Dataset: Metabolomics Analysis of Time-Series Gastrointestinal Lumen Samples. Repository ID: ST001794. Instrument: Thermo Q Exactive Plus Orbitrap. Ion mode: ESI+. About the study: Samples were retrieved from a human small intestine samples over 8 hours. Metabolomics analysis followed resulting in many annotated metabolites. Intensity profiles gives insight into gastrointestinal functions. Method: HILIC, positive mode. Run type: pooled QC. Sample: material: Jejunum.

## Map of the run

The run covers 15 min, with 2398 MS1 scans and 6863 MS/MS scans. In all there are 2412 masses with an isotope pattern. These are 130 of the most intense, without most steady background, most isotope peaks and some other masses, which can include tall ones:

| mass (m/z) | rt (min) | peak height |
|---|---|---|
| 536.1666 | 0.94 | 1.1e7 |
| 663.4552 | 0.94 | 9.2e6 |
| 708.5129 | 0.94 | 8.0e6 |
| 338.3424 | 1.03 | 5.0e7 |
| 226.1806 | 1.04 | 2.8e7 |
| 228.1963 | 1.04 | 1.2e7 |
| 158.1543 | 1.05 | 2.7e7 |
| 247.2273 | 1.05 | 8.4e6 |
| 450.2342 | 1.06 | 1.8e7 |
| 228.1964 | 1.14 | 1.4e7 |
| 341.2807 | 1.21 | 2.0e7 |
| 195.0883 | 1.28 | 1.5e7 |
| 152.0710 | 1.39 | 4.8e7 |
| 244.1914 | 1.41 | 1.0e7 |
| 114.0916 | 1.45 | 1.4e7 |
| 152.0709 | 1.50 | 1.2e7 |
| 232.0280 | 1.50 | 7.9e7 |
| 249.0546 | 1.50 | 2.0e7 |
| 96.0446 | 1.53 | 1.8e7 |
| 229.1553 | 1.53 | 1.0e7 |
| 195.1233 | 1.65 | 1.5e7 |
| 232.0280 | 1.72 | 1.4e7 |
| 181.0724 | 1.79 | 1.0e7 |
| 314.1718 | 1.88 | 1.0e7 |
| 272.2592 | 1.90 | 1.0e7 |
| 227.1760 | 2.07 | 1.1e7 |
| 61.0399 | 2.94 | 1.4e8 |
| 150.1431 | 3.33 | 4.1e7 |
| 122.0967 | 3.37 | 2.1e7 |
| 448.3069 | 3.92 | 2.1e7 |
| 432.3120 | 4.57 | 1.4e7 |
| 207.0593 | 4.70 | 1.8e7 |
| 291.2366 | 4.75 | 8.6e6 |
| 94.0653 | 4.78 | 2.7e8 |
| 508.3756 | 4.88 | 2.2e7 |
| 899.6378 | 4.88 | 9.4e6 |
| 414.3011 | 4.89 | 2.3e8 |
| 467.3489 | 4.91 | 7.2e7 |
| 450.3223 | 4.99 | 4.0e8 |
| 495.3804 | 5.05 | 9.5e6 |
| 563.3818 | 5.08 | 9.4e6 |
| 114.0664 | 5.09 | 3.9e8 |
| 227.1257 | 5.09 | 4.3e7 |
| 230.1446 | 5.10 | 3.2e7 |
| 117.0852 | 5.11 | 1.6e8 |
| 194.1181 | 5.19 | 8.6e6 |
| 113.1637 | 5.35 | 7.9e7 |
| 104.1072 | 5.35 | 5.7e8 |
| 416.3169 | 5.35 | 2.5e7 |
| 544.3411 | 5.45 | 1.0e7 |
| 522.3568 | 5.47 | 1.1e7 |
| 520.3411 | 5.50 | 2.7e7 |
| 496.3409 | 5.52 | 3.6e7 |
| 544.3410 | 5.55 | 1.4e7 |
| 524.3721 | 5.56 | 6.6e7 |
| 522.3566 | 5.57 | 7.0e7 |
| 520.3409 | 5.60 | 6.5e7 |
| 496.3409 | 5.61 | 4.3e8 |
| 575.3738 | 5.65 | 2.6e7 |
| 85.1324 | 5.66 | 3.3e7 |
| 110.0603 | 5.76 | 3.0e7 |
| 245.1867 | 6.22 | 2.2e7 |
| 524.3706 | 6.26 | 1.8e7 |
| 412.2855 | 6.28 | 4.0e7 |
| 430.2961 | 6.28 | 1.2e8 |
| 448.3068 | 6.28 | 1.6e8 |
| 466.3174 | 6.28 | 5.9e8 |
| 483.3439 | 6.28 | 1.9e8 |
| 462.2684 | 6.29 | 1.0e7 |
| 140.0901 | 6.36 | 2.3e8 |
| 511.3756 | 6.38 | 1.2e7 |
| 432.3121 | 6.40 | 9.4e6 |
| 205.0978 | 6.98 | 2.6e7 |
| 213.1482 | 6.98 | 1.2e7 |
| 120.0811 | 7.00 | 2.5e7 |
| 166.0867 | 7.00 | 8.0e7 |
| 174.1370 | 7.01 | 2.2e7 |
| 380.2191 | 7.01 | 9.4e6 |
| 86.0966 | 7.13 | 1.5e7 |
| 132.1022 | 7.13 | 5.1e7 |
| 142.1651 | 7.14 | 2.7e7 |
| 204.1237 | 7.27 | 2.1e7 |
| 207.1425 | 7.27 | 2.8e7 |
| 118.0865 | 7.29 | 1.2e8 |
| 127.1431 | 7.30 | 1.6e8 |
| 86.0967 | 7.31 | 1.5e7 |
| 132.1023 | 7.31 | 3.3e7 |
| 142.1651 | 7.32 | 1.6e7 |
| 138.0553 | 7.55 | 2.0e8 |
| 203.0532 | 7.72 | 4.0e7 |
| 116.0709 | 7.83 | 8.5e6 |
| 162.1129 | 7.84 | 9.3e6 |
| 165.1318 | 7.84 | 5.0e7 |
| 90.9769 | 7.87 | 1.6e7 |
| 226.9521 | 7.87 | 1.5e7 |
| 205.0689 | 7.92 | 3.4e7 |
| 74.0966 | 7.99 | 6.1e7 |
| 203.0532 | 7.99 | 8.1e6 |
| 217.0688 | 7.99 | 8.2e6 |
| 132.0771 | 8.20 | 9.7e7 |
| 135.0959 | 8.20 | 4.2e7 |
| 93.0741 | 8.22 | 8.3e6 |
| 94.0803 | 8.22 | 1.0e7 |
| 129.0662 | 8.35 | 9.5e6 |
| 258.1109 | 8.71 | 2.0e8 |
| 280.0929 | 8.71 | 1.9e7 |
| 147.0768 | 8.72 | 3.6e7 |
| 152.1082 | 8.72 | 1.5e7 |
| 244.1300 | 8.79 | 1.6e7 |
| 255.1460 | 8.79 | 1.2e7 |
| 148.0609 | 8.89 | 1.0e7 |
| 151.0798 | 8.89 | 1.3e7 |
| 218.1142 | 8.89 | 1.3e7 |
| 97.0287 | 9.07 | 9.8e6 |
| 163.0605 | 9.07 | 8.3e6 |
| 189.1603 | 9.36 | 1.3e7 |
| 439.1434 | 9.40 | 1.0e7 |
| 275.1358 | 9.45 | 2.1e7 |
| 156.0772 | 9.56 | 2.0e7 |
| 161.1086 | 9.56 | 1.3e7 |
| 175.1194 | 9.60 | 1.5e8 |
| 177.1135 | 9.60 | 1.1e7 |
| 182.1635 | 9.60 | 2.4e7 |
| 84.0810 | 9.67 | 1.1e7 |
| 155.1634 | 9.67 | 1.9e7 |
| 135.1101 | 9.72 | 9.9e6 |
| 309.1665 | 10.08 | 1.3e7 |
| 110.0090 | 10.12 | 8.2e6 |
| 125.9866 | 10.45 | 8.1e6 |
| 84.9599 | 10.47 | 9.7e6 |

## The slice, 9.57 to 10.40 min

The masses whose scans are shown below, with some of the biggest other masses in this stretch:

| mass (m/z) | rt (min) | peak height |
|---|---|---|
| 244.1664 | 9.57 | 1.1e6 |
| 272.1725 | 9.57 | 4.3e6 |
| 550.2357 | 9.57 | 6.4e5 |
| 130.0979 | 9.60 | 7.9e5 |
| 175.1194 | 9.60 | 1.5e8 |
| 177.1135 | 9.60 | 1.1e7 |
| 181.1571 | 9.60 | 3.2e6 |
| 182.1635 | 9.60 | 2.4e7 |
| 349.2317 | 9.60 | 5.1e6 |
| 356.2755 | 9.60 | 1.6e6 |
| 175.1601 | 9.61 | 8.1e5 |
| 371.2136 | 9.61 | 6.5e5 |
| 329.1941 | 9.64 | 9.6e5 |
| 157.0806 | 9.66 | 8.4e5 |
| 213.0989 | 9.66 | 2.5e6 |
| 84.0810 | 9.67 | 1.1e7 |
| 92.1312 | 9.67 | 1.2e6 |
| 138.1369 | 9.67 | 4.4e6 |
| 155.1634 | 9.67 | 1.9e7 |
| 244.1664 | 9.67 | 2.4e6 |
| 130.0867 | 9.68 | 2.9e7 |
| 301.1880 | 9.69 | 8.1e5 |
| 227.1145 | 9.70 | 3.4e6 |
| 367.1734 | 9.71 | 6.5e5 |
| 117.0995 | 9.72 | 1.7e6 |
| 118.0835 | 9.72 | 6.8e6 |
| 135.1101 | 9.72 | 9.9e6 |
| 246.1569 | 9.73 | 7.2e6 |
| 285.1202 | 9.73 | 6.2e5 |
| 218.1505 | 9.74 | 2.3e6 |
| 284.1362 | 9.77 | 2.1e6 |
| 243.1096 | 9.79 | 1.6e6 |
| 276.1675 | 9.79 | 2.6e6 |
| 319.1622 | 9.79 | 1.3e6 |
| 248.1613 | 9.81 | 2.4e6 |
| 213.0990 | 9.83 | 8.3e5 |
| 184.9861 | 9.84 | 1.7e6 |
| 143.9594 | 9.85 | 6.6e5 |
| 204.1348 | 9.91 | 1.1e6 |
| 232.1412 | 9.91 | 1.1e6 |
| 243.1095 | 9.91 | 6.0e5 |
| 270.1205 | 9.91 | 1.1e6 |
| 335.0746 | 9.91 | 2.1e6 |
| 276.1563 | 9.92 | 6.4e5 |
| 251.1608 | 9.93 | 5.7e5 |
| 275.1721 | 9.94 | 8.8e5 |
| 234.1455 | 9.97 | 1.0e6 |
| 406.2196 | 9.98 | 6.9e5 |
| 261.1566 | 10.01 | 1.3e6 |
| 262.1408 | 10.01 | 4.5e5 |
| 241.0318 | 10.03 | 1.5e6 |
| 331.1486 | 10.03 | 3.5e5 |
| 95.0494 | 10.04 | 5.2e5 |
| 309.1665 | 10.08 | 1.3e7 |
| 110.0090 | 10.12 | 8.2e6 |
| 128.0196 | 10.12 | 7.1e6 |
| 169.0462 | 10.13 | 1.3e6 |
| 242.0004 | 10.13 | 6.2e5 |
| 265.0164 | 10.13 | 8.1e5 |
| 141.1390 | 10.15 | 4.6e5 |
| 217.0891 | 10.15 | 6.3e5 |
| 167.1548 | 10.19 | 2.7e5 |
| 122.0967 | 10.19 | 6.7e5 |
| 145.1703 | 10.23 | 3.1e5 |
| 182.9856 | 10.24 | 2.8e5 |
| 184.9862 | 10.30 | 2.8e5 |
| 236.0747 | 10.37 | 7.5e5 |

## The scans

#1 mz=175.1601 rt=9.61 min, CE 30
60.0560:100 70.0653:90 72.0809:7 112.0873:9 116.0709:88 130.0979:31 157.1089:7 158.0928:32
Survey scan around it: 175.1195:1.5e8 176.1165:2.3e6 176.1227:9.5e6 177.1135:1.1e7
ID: Formula: undetermined. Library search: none. The spectrum may be mixed.

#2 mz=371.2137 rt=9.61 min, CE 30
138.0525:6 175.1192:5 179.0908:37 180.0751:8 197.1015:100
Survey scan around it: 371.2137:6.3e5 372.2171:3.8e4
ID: Composition C12H28N8NaO4+; not identified further. (p = 0.98).
Peak assignments: 175.1192: C6H15N4O2+ loss of C6H13N4NaO2 | 179.0908: C6H12N4NaO+ loss of C6H16N4O3 | 180.0751: C6H11N3NaO2+ loss of C6H17N5O2 | 197.1015: C6H14N4NaO2+ loss of C6H14N4O2

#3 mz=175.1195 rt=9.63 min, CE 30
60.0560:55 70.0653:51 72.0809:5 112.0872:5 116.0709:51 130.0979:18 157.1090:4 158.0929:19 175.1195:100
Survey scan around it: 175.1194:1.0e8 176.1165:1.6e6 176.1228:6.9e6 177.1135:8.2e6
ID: [M+H]+, C6H14N4O2, N=C(N)NCCCC(N)C(=O)O, Arginine [level 2].
Peak assignments: 70.0653: C4H8N+ loss of C2H7N3O2 | 72.0809: C4H10N+ loss of C2H5N3O2 | 112.0872: C5H10N3+ loss of CH5NO2 | 116.0709: C5H10NO2+ from *CCCC(N)C(=O)O | 130.0979: C5H12N3O+ loss of CH3NO | 157.1090: C6H13N4O+ loss of H2O | 158.0929: C6H12N3O2+ loss of NH3 | 175.1195: C6H15N4O2+ (precursor)

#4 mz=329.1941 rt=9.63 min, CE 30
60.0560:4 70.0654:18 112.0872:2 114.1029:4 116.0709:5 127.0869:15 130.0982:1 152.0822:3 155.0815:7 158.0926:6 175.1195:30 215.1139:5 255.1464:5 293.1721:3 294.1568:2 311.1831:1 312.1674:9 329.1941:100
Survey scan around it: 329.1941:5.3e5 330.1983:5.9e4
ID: [M+H]+ of C13H24N6O4; probably H-Gly-Pro-Arg-OH, NCC(=O)N1CCCC1C(=O)NC(CCCN=C(N)N)C(=O)O or a near isomer. (p = 0.74).
Peak assignments: 70.0654: C4H8N+ | 112.0872: C5H10N3+ | 114.1029: C5H12N3+ | 116.0709: C5H10NO2+ | 127.0869: C6H11N2O+ | 130.0982: C5H12N3O+ loss of C8H13N3O3 | 152.0822: C7H10N3O+ loss of C6H15N3O3 | 155.0815: C7H11N2O2+ loss of C6H14N4O2 | 158.0926: C6H12N3O2+ loss of C7H13N3O2 | 175.1195: C6H15N4O2+ loss of C7H10N2O2 | 215.1139: C8H15N4O3+ loss of C5H10N2O | 255.1464: C11H19N4O3+ loss of C2H6N2O | 293.1721: C13H21N6O2+ loss of 2 H2O | 294.1568: C13H20N5O3+ loss of H2O + NH3 | 311.1831: C13H23N6O3+ loss of H2O | 312.1674: C13H22N5O4+ loss of NH3 | 329.1941: C13H25N6O4+ (precursor)

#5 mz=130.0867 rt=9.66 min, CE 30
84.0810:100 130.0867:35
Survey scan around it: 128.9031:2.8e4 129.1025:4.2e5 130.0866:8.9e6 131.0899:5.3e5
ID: Ion C6H12NO2+, likely [M+H]+ of C6H11NO2; structure open. (p = 0.77).
Peak assignments: 84.0810: C5H10N+ loss of CH2O2 | 130.0867: C6H12NO2+ (precursor)

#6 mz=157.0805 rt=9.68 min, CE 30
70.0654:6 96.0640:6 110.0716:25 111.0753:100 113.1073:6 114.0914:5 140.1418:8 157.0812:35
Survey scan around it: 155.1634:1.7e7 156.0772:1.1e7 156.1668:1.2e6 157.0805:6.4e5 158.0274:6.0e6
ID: Composition C6H10N3O2+; not identified further. What was isolated is the M+1 isotope of that ion.

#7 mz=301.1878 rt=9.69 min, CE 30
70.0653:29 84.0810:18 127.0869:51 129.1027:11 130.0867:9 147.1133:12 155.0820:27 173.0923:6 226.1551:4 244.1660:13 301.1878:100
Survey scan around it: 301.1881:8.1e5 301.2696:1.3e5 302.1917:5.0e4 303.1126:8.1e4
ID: Tentatively glycylprolyllysine, NCCCCC(NC(=O)C1CCCN1C(=O)CN)C(=O)O or a related isomer (C13H24N4O4, [M+H]+). (p = 0.54).
Peak assignments: 70.0653: C4H8N+ | 84.0810: C5H10N+ | 127.0869: C6H11N2O+ loss of C7H14N2O3 | 129.1027: C6H13N2O+ loss of C7H12N2O3 | 130.0867: C6H12NO2+ loss of C7H13N3O2 | 147.1133: C6H15N2O2+ loss of C7H10N2O2 | 155.0820: C7H11N2O2+ loss of C6H14N2O2 | 173.0923: C7H13N2O3+ loss of C6H12N2O | 226.1551: C11H20N3O2+ loss of C2H5NO2 | 244.1660: C11H22N3O3+ loss of C2H3NO | 301.1878: C13H25N4O4+ (precursor)

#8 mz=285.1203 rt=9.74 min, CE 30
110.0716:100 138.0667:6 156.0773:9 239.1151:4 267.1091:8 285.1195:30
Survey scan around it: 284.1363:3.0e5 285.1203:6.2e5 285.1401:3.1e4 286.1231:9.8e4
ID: Ion C11H17N4O5+, likely [M+H]+ of C11H16N4O5; structure open. (p = 0.96). Class: Carboxylic acids and derivatives.
Peak assignments: 110.0716: C5H8N3+ loss of C6H9NO5 | 138.0667: C6H8N3O+ loss of C5H9NO4 | 156.0773: C6H10N3O2+ loss of C5H7NO3 | 239.1151: C10H15N4O3+ loss of CH2O2 | 267.1091: C11H15N4O4+ loss of H2O | 285.1195: C11H17N4O5+ (precursor)
Ranked candidates for C11H16N4O5 [M+H]+: 22% Glutamylhistidine, NC(CCC(=O)O)C(=O)NC(Cc1c[nH]cn1)C(=O)O | 78% something else

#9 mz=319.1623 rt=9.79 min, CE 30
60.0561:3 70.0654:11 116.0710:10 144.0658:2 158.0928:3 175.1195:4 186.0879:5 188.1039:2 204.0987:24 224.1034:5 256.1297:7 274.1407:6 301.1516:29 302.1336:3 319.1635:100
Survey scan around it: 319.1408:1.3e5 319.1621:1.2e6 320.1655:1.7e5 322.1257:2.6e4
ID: Ion C12H23N4O6+, likely [M+H]+ of C12H22N4O6; structure open. (p = 0.87).
Peak assignments: 70.0654: C4H8N+ | 116.0710: C5H10NO2+ | 144.0658: C6H10NO3+ loss of C6H13N3O3 | 158.0928: C6H12N3O2+ loss of C6H11NO4 | 175.1195: C6H15N4O2+ loss of C6H8O4 | 186.0879: C7H12N3O3+ loss of C5H11NO3 | 188.1039: C7H14N3O3+ loss of C5H9NO3 | 204.0987: C7H14N3O4+ loss of C5H9NO2 | 224.1034: C10H14N3O3+ | 256.1297: C11H18N3O4+ loss of CH5NO2 | 274.1407: C11H20N3O5+ loss of CH3NO | 301.1516: C12H21N4O5+ loss of H2O | 319.1635: C12H23N4O6+ (precursor)
Ranked candidates for C12H22N4O6 [M+H]+: 32% Imidazolone A, NC(CCCN=C1NC(=O)C(CC(O)C(O)CO)N1)C(=O)O | 9% NC1=NC(CC(O)C(O)CO)C(=O)N1CCCC(N)C(=O)O | 7% N=C1NC(=O)C(CC(O)C(O)CO)N1CCCC(N)C(=O)O | 4% CC1(O)NC(=NCCCC(N)C(=O)O)NC(C)(C(=O)O)C1O | 48% something else

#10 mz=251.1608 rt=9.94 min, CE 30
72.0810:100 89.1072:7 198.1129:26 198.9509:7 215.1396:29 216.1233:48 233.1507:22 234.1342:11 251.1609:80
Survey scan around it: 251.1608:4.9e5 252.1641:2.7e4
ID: Ion C10H23N2O5+, likely [M+H]+ of C10H22N2O5; structure open. (p = 0.99).
Peak assignments: 72.0810: C4H10N+ loss of C6H13NO5 | 89.1072: C4H13N2+ loss of C6H10O5 | 198.1129: C10H16NO3+ loss of 2 H2O + NH3 | 215.1396: C10H19N2O3+ loss of 2 H2O | 216.1233: C10H18NO4+ loss of H2O + NH3 | 233.1507: C10H21N2O4+ loss of H2O | 234.1342: C10H20NO5+ loss of NH3 | 251.1609: C10H23N2O5+ (precursor)
Ranked candidates for C10H22N2O5 [M+H]+: 5% NCCCCNCC(=O)C(O)C(O)C(O)CO (in silico) | 4% NCCCCNC1C(O)OC(CO)C(O)C1O (in silico) | 4% NCCCCNCC1(O)OC(CO)C(O)C1O (in silico) | 3% NCCCCNC(C=O)C(O)C(O)C(O)CO (in silico) | 84% something else

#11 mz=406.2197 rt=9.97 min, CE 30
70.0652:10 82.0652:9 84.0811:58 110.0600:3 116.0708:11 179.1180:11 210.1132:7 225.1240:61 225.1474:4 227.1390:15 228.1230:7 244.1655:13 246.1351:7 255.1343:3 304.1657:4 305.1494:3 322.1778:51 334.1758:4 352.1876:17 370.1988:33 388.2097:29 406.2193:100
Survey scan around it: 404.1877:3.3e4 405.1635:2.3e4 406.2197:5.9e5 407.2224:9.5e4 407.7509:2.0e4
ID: Ion C17H32N3O8+, likely [M+H]+ of C17H31N3O8; structure open. (p = 0.98).
Peak assignments: 70.0652: C4H8N+ | 82.0652: C5H8N+ | 84.0811: C5H10N+ | 110.0600: C6H8NO+ | 116.0708: C5H10NO2+ | 179.1180: C10H15N2O+ | 210.1132: C11H16NO3+ loss of C6H16N2O5 | 225.1240: C11H17N2O3+ loss of C6H15NO5 | 227.1390: C11H19N2O3+ loss of C6H13NO5 | 228.1230: C11H18NO4+ loss of C6H14N2O4 | 244.1655: C11H22N3O3+ loss of C6H10O5 | 246.1351: C11H20NO5+ loss of C6H12N2O3 | 255.1343: C12H19N2O4+ loss of C5H13NO4 | 304.1657: C16H22N3O3+ | 322.1778: C16H24N3O4+ | 352.1876: C17H26N3O5+ loss of 3 H2O | 370.1988: C17H28N3O6+ loss of 2 H2O | 388.2097: C17H30N3O7+ loss of H2O | 406.2193: C17H32N3O8+ (precursor)
Ranked candidates for C17H31N3O8 [M+H]+: 8% NC(CCCCNCC(=O)C(O)C(O)C(O)CO)C(=O)N1CCCC1C(=O)O (in silico) | 4% NCCCCC(NCC(=O)C(O)C(O)C(O)CO)C(=O)N1CCCC1C(=O)O (in silico) | 3% NC(CCCCNCC1(O)OC(CO)C(O)C1O)C(=O)N1CCCC1C(=O)O (in silico) | 85% something else

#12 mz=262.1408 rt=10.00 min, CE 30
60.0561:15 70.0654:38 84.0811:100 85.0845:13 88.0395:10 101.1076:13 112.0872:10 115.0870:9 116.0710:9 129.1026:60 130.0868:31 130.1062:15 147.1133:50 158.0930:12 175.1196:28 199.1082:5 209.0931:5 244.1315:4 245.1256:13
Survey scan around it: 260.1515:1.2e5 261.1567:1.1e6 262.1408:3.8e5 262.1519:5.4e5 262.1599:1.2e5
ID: Level 3: C10H19N3O5 | [M+H]+ | Alpha-Aspartyl-lysine or isomer | NCCCCC(NC(=O)C(N)CC(=O)O)C(=O)O.
Peak assignments: 84.0811: C5H10N+ loss of C5H10N2O5 | 88.0395: C3H6NO2+ loss of C7H14N2O3 | 101.1076: C5H13N2+ loss of C5H7NO5 | 129.1026: C6H13N2O+ loss of C4H7NO4 | 130.0868: C6H12NO2+ loss of C4H8N2O3 | 147.1133: C6H15N2O2+ loss of C4H5NO3 | 209.0931: C10H13N2O3+ loss of 2 H2O + NH3

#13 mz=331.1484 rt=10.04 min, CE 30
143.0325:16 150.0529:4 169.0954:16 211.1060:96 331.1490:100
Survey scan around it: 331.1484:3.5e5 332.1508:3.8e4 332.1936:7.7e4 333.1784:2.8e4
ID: Ion C12H24N2NaO7+, likely [M+Na]+ of C12H24N2O7; structure open. (p = 0.97).
Peak assignments: 143.0325: C4H8NaO4+ loss of C8H16N2O3 | 150.0529: C6H9NNaO2+ loss of C6H15NO5 | 169.0954: C6H14N2NaO2+ loss of C6H10O5 | 211.1060: C8H16N2NaO3+ loss of C4H8O4 | 331.1490: C12H24N2NaO7+ (precursor)
Ranked candidates for C12H24N2O7 [M+Na]+: 16% NC(CCCCNC(C=O)C(O)C(O)C(O)CO)C(=O)O | 8% NC(CCCCNC1OC(CO)C(O)C(O)C1O)C(=O)O | 5% NCCCCC(NC(C=O)C(O)C(O)C(O)CO)C(=O)O (in silico) | 3% Glucoselysine, NC(CCCCNC1C(O)OC(CO)C(O)C1O)C(=O)O | 68% something else

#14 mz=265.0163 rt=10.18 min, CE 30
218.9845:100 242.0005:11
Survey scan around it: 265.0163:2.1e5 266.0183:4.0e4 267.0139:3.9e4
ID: Likely metal adduct ion. (p = 0.66)

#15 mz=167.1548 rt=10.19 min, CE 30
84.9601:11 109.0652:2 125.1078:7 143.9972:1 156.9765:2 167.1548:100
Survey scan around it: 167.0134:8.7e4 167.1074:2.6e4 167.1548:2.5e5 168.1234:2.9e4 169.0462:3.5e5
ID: Composition C10H19N2+; not identified further. This scan alone may not settle the call.

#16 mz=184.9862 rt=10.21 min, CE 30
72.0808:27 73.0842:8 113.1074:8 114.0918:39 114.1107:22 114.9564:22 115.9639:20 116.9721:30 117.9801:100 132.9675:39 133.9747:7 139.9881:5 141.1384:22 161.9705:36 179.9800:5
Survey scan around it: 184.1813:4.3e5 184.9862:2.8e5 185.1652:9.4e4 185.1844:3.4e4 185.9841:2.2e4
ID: Likely inorganic or metal-containing ion. (p = 0.80)

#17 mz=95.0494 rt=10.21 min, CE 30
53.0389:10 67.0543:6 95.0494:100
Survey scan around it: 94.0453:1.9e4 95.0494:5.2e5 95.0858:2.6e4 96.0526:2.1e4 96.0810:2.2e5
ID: Ion C6H7O+, likely [M+H]+ of C6H6O; structure open. (p = 0.86).
Peak assignments: 53.0389: C4H5+ loss of C2H2O | 67.0543: C5H7+ loss of CO | 95.0494: C6H7O+ (precursor)
Ranked candidates for C6H6O [M+H]+: 41% Phenol, Oc1ccccc1 | 4% bicyclo[2.2.0]hex-5-en-2-one, O=C1CC2C=CC12 | 55% something else

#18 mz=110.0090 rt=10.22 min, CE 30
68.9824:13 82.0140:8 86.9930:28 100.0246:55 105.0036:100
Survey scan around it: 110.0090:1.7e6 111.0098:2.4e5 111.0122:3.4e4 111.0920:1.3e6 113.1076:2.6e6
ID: Reads as magnesium adduct ion (MgC3H4NO2+). (p = 0.96)

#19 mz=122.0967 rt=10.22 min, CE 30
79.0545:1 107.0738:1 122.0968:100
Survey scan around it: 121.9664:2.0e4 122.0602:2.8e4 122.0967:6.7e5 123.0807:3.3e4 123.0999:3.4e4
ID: Ion C8H12N+, likely [M+H]+ of C8H11N; structure open. This scan alone may not settle the call. (p = 0.89).
Peak assignments: 79.0545: C6H7+ loss of C2H5N | 107.0738: C7H9N+• | 122.0968: C8H12N+ (precursor)
Ranked candidates for C8H11N [M+H]+: 33% 5-Ethyl-2-methylpyridine, CCc1ccc(C)nc1 | 6% 2,4,6-Trimethylpyridine, Cc1cc(C)nc(C)c1 | 6% 2,4-Dimethylaniline, Cc1ccc(N)c(C)c1 | 55% something else

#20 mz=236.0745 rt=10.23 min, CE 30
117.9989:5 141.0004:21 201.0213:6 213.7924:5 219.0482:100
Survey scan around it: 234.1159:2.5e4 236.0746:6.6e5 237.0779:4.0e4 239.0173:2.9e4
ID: Ion formula probably C12H14NO2S+. (p = 0.86).
Peak assignments: 141.0004: C6H5O2S+ loss of C6H9N | 219.0482: C12H11O2S+ loss of NH3

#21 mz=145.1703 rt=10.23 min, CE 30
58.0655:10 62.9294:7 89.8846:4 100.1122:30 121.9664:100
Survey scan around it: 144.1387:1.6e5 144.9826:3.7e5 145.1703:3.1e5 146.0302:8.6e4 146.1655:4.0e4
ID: Ion formula probably C8H21N2+. Much of the strong signal is not assigned to this ion. The spectrum may be mixed.

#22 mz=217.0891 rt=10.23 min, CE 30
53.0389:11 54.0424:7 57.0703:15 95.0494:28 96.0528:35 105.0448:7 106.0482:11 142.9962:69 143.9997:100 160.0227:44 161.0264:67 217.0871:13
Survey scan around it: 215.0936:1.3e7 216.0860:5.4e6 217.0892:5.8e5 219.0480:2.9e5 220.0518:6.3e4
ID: Reads as magnesium adduct ion (MgC4H16N3O4Na+). (p = 0.55)

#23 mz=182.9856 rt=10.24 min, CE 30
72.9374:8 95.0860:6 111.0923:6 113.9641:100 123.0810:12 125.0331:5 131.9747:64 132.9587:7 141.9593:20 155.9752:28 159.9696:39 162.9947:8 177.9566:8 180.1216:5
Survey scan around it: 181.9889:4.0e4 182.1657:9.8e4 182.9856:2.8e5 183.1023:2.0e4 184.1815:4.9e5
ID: Likely inorganic or metal-containing ion. (p = 0.80)

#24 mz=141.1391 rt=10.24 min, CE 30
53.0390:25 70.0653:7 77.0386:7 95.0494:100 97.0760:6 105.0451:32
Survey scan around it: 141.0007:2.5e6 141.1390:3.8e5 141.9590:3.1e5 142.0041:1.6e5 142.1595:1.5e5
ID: Ion C8H17N2+, likely [M+H]+ of C8H16N2; structure open. Much of the strong signal is not assigned to this ion. The spectrum may be mixed.

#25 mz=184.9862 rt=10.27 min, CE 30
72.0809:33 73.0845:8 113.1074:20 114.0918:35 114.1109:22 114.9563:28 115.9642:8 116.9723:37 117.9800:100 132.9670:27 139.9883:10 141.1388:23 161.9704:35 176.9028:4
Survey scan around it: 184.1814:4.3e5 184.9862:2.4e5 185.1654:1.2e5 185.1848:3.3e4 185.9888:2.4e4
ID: Likely inorganic or metal-containing ion. (p = 0.80)

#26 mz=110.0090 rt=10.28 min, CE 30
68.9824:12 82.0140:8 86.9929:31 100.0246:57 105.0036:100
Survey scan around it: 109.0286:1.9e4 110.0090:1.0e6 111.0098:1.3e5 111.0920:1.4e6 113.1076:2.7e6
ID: Reads as magnesium adduct ion (MgC3H4NO2+). (p = 0.96)

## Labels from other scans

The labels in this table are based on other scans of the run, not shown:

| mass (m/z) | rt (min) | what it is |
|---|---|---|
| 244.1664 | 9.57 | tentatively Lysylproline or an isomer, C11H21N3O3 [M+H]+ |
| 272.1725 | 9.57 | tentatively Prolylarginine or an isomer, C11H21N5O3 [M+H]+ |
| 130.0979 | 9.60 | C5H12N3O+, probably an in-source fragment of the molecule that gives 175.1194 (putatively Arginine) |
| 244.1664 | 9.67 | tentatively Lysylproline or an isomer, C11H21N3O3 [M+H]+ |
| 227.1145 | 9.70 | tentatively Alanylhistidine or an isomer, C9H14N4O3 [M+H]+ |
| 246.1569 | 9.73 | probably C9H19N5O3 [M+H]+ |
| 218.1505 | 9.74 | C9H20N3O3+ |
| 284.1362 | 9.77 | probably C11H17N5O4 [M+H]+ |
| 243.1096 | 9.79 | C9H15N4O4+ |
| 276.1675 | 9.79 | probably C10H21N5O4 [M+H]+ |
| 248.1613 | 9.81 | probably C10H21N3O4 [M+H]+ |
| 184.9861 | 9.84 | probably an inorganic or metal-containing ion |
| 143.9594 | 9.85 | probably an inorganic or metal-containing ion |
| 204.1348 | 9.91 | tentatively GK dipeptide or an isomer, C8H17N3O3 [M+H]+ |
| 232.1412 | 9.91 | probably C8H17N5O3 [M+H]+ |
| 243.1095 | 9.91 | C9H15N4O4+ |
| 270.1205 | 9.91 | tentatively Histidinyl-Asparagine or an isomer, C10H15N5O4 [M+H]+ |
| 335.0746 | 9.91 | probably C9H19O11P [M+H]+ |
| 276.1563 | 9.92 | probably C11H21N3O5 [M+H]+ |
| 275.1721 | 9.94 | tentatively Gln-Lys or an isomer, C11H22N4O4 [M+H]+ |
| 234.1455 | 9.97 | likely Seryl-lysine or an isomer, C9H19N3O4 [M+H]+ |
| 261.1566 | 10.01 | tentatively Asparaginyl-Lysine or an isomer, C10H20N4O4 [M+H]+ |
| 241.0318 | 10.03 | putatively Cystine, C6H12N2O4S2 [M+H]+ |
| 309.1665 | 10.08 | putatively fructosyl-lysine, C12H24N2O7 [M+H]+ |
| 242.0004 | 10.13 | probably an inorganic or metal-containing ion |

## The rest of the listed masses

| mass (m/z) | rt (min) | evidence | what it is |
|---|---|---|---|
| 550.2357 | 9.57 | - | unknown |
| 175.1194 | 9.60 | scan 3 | putatively Arginine, C6H14N4O2 [M+H]+ |
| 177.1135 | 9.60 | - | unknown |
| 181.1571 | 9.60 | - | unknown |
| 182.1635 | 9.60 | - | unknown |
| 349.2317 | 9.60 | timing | probably [2M+H]+ of the molecule that gives 175.1194 (putatively Arginine) |
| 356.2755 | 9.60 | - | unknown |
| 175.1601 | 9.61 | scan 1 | unknown |
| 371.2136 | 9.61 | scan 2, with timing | probably [2M+Na]+ of the molecule that gives 175.1194 (putatively Arginine) |
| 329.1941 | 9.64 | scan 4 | likely H-Gly-Pro-Arg-OH or an isomer, C13H24N6O4 [M+H]+ |
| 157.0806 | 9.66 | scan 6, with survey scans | probably an isotope peak of 156.0773 |
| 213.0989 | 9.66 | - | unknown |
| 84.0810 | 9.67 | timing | probably an in-source fragment of the molecule that gives 130.0867 (C6H11NO2) |
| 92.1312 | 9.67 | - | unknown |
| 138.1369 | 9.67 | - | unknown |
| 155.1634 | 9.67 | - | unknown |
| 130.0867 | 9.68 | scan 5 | probably C6H11NO2 [M+H]+ |
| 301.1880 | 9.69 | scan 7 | tentatively glycylprolyllysine or an isomer, C13H24N4O4 [M+H]+ |
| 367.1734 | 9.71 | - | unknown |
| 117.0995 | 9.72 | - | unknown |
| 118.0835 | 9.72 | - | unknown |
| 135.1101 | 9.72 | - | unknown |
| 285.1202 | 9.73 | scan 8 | probably C11H16N4O5 [M+H]+ |
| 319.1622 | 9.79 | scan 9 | probably C12H22N4O6 [M+H]+ |
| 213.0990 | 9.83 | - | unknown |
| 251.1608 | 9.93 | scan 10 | probably C10H22N2O5 [M+H]+ |
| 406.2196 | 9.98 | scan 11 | probably C17H31N3O8 [M+H]+ |
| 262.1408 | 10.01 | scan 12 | tentatively Alpha-Aspartyl-lysine or an isomer, C10H19N3O5 [M+H]+ |
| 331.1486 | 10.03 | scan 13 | probably C12H24N2O7 [M+Na]+ |
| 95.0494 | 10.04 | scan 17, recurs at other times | probably C6H6O [M+H]+ (perhaps background, or a peak's tail) |
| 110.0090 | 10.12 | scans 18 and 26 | probably a magnesium adduct ion |
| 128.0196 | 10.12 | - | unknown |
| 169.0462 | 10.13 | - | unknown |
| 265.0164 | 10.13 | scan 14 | probably a metal adduct ion |
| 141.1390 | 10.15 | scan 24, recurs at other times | probably C8H16N2 [M+H]+ (the spectrum may be mixed) (perhaps background, or a peak's tail) |
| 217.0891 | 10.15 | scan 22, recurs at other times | probably a magnesium adduct ion (perhaps background, or a peak's tail) |
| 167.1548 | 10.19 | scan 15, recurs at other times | probably C10H19N2+ (perhaps background, or a peak's tail) |
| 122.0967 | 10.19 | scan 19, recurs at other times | probably C8H11N [M+H]+ (perhaps background, or a peak's tail) |
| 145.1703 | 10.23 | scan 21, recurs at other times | tentatively C8H21N2+ (the spectrum may be mixed) (perhaps background, or a peak's tail) |
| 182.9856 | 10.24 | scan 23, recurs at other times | probably an inorganic or metal-containing ion (perhaps background, or a peak's tail) |
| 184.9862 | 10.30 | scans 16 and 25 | probably an inorganic or metal-containing ion |
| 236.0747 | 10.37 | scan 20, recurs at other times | tentatively C12H14NO2S+ (perhaps background, or a peak's tail) |

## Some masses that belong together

- At 9.60 min, 4 masses probably come from one molecule, putatively Arginine (C6H14N4O2): 175.1194 [M+H]+, 349.2317 [2M+H]+, 371.2136 [2M+Na]+ and 130.0979 fragment.
- At 9.68 min, 2 masses probably come from one molecule, C6H11NO2: 130.0867 [M+H]+ and 84.0810 fragment.